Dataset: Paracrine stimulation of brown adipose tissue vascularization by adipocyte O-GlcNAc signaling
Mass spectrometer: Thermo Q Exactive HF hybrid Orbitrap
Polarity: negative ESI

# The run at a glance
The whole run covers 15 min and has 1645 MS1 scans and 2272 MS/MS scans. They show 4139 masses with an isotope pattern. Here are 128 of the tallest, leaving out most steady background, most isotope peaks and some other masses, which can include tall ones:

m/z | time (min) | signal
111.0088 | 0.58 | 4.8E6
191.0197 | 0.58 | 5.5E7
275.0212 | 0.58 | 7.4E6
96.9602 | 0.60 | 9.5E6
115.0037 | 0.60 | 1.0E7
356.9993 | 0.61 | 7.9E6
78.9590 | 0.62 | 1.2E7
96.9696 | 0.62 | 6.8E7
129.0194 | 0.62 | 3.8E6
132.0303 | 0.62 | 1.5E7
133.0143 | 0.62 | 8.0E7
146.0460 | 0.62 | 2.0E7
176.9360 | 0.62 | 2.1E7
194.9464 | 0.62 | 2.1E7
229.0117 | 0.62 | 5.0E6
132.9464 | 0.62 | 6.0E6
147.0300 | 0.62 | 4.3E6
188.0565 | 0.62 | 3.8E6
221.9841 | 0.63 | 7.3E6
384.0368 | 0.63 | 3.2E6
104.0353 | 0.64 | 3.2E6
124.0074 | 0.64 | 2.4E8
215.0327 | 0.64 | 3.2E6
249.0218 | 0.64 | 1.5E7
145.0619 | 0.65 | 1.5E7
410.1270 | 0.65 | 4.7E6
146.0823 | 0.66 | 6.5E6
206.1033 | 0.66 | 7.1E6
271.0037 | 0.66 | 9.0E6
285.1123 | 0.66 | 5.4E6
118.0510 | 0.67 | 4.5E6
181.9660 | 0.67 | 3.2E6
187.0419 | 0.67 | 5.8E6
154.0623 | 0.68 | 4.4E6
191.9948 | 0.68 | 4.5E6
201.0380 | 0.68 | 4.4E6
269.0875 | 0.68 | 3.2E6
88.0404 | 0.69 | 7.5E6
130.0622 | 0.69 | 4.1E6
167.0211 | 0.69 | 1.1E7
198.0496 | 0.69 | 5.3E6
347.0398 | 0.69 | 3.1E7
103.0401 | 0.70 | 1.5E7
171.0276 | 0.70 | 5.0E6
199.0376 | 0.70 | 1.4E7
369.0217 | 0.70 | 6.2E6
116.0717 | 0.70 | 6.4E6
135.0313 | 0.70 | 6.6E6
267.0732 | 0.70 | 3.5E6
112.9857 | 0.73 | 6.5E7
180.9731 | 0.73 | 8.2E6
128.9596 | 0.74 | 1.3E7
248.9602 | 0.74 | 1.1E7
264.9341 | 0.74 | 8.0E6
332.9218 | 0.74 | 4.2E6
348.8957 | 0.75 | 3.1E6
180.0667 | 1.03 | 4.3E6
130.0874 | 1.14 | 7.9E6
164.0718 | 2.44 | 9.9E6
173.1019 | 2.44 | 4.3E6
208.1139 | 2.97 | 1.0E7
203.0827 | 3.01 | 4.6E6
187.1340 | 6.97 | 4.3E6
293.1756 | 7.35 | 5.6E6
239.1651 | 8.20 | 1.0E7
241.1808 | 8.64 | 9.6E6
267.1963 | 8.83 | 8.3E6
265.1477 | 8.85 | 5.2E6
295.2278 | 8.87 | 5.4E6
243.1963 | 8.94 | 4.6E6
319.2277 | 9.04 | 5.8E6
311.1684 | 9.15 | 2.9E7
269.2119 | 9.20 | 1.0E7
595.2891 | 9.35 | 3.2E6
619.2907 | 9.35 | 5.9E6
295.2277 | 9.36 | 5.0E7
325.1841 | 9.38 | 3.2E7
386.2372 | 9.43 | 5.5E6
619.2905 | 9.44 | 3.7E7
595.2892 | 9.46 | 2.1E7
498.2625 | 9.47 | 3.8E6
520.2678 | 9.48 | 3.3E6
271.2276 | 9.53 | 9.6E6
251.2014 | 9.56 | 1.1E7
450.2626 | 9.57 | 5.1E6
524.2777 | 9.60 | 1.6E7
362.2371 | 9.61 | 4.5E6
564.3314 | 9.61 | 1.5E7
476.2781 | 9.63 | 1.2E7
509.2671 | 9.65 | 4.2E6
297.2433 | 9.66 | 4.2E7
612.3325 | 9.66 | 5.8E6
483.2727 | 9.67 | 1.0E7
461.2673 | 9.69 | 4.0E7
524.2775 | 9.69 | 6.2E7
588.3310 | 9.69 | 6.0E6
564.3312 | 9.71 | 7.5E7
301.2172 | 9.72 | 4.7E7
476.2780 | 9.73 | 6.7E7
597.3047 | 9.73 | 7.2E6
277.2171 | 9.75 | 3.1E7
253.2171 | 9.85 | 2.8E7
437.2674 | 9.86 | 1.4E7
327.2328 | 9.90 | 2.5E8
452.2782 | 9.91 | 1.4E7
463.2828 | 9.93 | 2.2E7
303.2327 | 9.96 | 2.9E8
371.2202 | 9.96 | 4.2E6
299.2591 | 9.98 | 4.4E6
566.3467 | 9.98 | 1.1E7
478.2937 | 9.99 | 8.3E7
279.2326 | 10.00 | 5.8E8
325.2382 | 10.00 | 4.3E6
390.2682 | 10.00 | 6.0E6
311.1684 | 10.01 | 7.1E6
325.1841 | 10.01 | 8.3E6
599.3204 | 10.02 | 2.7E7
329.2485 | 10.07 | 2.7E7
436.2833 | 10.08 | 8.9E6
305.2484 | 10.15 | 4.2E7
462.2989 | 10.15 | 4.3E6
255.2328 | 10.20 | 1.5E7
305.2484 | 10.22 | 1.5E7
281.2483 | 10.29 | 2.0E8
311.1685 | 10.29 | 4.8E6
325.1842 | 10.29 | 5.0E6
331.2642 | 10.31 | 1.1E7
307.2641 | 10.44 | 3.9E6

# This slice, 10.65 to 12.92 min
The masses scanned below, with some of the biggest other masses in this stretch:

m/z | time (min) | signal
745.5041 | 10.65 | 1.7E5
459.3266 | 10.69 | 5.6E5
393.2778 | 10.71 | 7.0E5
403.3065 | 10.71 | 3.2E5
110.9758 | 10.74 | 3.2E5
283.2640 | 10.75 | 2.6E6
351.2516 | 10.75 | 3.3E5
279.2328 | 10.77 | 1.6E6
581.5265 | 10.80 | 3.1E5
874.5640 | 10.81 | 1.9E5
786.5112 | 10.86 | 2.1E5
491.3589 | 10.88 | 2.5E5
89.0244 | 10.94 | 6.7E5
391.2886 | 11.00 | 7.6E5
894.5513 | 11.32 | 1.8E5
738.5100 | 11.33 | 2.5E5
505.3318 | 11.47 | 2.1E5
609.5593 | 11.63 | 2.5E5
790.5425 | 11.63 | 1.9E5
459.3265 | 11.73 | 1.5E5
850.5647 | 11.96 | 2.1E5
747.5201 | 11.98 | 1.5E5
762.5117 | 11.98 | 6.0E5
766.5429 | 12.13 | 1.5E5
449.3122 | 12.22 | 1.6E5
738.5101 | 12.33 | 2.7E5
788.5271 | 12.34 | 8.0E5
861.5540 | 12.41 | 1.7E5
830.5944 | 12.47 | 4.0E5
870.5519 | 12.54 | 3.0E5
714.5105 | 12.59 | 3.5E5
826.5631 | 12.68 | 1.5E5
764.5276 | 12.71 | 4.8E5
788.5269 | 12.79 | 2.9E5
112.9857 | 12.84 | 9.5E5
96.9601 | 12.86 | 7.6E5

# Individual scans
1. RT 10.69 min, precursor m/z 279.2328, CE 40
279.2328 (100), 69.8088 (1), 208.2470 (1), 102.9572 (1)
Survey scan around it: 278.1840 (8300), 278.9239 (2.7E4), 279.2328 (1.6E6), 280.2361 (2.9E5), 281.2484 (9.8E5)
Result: Ion formula C18H31O2-; adduct and structure open. A better scan would help confirm this.

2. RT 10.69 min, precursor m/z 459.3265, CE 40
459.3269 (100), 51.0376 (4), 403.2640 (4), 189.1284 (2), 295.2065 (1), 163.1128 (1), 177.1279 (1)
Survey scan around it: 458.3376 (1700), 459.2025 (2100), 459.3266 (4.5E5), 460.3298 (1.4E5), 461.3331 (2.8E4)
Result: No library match. Formula: undetermined. Losses from the precursor: C4H8 to 403.2640.

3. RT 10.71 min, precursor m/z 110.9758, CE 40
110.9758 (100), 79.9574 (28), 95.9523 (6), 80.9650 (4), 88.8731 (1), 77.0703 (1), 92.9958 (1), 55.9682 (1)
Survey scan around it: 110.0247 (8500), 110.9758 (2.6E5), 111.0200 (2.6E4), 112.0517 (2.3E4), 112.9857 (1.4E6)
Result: Tentatively Methyl bisulfate, COS(=O)(=O)O (CH4O4S, [M-H]-). (p = 0.64). Likely class: Organic sulfuric acids and derivatives.
Assigned peaks: 110.9758 precursor; 80.9650 HO3S- (loss of CH2O)
Structure candidates for CH4O4S [M-H]-, most likely first: 64% Methyl bisulfate, COS(=O)(=O)O; 36% not listed

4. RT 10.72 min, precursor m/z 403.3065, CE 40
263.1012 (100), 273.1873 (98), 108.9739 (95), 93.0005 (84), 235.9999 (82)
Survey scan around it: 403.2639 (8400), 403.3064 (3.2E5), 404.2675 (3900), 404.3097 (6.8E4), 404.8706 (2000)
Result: Ion formula probably C22H43O6-. Some main peaks are unassigned, so the spectrum may be mixed.

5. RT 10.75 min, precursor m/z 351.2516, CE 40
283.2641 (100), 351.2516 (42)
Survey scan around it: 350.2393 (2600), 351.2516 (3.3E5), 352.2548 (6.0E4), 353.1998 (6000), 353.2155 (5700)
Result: Ion formula probably C19H36NaO4-. Another ion of the same compound would help confirm this. (p = 0.86).
Assigned peaks: 351.2516 precursor; 283.2641 C18H35O2- (loss of CHNaO2)

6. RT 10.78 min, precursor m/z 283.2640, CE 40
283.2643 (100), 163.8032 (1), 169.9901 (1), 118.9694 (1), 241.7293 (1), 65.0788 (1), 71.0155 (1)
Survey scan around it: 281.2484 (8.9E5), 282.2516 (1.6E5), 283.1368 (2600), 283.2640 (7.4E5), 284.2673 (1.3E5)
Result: Ion formula probably C18H35O2-.

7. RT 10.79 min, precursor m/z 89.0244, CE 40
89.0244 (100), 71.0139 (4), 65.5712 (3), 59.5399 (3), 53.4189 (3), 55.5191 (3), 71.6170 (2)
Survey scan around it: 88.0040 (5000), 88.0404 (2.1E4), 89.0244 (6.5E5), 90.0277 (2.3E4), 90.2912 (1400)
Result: Ion formula C3H5O3-; adduct and structure open. A better scan would help confirm this.

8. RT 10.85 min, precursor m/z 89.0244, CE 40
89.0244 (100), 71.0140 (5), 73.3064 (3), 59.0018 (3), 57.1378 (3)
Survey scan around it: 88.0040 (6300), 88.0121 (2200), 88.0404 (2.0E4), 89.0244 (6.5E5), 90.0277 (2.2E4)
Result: Ion C3H5O3-, likely [M-H]- of C3H6O3; structure open.

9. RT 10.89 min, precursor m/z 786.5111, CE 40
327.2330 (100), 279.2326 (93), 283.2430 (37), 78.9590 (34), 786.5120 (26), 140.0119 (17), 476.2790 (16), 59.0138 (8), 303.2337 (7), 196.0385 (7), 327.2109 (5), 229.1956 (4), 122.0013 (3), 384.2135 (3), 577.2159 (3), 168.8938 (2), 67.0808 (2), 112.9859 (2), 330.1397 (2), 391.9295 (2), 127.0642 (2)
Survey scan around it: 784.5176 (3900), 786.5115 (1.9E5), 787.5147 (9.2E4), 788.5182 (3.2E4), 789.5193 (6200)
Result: phosphatidylethanolamine; PE 18:2_22:6; C45H74NO8P; [M-H]-.
Assigned peaks: 786.5120 precursor; 327.2330 C22H31O2-; 303.2337 C20H31O2-; 283.2430 C21H31-; 279.2326 C18H31O2-; 196.0385 C5H11NO5P-; 140.0119 C2H7NO4P-; 78.9590 O3P-; 59.0138 C2H3O2-

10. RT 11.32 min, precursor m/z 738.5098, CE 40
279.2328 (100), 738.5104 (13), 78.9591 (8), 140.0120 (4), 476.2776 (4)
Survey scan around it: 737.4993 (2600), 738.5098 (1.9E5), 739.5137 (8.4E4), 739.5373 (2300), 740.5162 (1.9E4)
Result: Fragments are those of a phosphatidylethanolamine. Mass fits PE 18:2_18:2, C41H74NO8P, as [M-H]-.
Assigned peaks: 738.5104 precursor; 279.2328 C18H31O2-; 78.9591 O3P-

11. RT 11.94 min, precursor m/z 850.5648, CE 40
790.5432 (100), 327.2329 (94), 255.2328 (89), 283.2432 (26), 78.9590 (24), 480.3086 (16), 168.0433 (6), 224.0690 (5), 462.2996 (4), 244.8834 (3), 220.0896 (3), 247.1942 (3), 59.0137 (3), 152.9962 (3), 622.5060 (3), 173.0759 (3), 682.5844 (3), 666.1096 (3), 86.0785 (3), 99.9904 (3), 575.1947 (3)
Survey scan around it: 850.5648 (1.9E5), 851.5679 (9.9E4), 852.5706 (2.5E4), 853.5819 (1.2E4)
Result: The fragments point to phosphatidylcholine: PC 16:0_22:6, C46H80NO8P, [M+HCOO]-.
Assigned peaks: 790.5432 C45H77NO8P- (loss of C2H4O2); 480.3086 C23H47NO7P-; 327.2329 C22H31O2-; 283.2432 C21H31-; 255.2328 C16H31O2-; 224.0690 C7H15NO5P-; 168.0433 C4H11NO4P-; 78.9590 O3P-

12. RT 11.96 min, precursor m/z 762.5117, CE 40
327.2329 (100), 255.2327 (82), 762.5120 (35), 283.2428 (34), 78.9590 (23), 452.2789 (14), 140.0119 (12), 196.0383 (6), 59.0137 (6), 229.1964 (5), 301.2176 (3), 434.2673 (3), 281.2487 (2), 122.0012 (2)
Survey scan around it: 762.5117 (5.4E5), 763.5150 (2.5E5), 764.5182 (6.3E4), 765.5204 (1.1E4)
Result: [M-H]- of PE 16:0_22:6, C43H74NO8P (rule-based lipid annotation). Chain lengths come from the fragments; sn-positions and double-bond positions are open.
Assigned peaks: 762.5120 precursor; 327.2329 C22H31O2-; 283.2428 C21H31-; 255.2327 C16H31O2-; 229.1964 C17H25-; 196.0383 C5H11NO5P-; 140.0119 C2H7NO4P-; 78.9590 O3P-; 59.0137 C2H3O2-

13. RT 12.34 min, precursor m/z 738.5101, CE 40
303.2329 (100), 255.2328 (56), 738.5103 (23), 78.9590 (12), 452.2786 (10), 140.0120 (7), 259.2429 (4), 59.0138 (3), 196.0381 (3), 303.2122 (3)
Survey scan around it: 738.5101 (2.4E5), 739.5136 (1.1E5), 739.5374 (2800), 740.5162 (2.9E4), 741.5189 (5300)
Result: PE 16:0_20:4, C41H74NO8P, [M-H]-; phosphatidylethanolamine by its class-specific fragments.
Assigned peaks: 738.5103 precursor; 452.2786 C21H43NO7P-; 303.2329 C20H31O2-; 259.2429 C19H31-; 255.2328 C16H31O2-; 140.0120 C2H7NO4P-; 78.9590 O3P-

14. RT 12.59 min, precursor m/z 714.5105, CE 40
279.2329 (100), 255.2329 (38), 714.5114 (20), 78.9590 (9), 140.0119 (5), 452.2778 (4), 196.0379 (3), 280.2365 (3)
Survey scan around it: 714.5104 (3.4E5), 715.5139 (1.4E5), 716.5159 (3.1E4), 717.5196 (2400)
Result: PE 16:0_18:2, C39H74NO8P, [M-H]-; phosphatidylethanolamine by its class-specific fragments. Chain lengths come from the fragments; sn-positions and double-bond positions are open.
Assigned peaks: 714.5114 precursor; 279.2329 C18H31O2-; 255.2329 C16H31O2-; 140.0119 C2H7NO4P-; 78.9590 O3P-

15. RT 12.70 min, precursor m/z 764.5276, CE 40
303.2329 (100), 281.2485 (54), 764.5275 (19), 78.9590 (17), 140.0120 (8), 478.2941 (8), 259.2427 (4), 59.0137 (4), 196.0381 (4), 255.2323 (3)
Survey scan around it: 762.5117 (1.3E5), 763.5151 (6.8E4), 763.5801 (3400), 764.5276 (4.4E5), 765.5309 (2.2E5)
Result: Lipid: PE 18:1_20:4 (C43H76NO8P, [M-H]-). Chain lengths come from the fragments; sn-positions and double-bond positions are open.
Assigned peaks: 764.5275 precursor; 478.2941 C23H45NO7P-; 303.2329 C20H31O2-; 281.2485 C18H33O2-; 259.2427 C19H31-; 140.0120 C2H7NO4P-; 78.9590 O3P-

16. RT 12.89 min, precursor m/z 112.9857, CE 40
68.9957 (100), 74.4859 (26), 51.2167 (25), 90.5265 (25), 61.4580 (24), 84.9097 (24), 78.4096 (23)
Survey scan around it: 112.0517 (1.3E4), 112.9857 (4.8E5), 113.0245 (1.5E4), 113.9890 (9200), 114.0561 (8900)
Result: Ion formula C2F3O2-; adduct and structure open. A better scan would help confirm this. Some main peaks are unassigned, so the spectrum may be mixed.

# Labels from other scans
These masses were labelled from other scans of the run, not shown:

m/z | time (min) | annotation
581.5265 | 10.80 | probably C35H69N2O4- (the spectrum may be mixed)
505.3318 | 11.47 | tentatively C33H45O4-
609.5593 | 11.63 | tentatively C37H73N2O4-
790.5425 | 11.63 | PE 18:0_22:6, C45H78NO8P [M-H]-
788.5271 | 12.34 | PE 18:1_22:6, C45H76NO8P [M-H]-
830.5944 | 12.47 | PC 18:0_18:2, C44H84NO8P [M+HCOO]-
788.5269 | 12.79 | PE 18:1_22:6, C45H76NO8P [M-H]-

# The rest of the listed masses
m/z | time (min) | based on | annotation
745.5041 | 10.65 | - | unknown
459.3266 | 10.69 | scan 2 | unknown
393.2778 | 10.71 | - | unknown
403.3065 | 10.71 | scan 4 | tentatively C22H43O6- (the spectrum may be mixed)
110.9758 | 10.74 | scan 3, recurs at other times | tentatively Methyl bisulfate, CH4O4S [M-H]- (perhaps background, or a peak's tail)
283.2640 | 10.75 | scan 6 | tentatively C18H35O2-
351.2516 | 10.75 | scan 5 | tentatively C19H36NaO4-
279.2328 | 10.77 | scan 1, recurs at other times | probably C18H31O2- (perhaps background, or a peak's tail)
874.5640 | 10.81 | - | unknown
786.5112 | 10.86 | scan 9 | PE 18:2_22:6, C45H74NO8P [M-H]-
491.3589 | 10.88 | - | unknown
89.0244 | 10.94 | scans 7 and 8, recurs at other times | probably C3H6O3 [M-H]- (perhaps background, or a peak's tail)
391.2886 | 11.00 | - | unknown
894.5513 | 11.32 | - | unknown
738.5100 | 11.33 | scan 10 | PE 18:2_18:2, C41H74NO8P [M-H]-
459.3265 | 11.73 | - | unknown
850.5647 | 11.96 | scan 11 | PC 16:0_22:6, C46H80NO8P [M+HCOO]-
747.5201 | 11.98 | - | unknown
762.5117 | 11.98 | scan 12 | PE 16:0_22:6, C43H74NO8P [M-H]-
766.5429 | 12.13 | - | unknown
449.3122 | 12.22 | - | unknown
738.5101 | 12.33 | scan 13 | PE 16:0_20:4, C41H74NO8P [M-H]-
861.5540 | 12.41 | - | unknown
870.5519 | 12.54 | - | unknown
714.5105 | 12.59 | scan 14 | PE 16:0_18:2, C39H74NO8P [M-H]-
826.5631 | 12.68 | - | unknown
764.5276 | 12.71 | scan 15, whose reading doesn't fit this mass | unknown
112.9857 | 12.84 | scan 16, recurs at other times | probably C2F3O2- (the spectrum may be mixed) (perhaps background, or a peak's tail)
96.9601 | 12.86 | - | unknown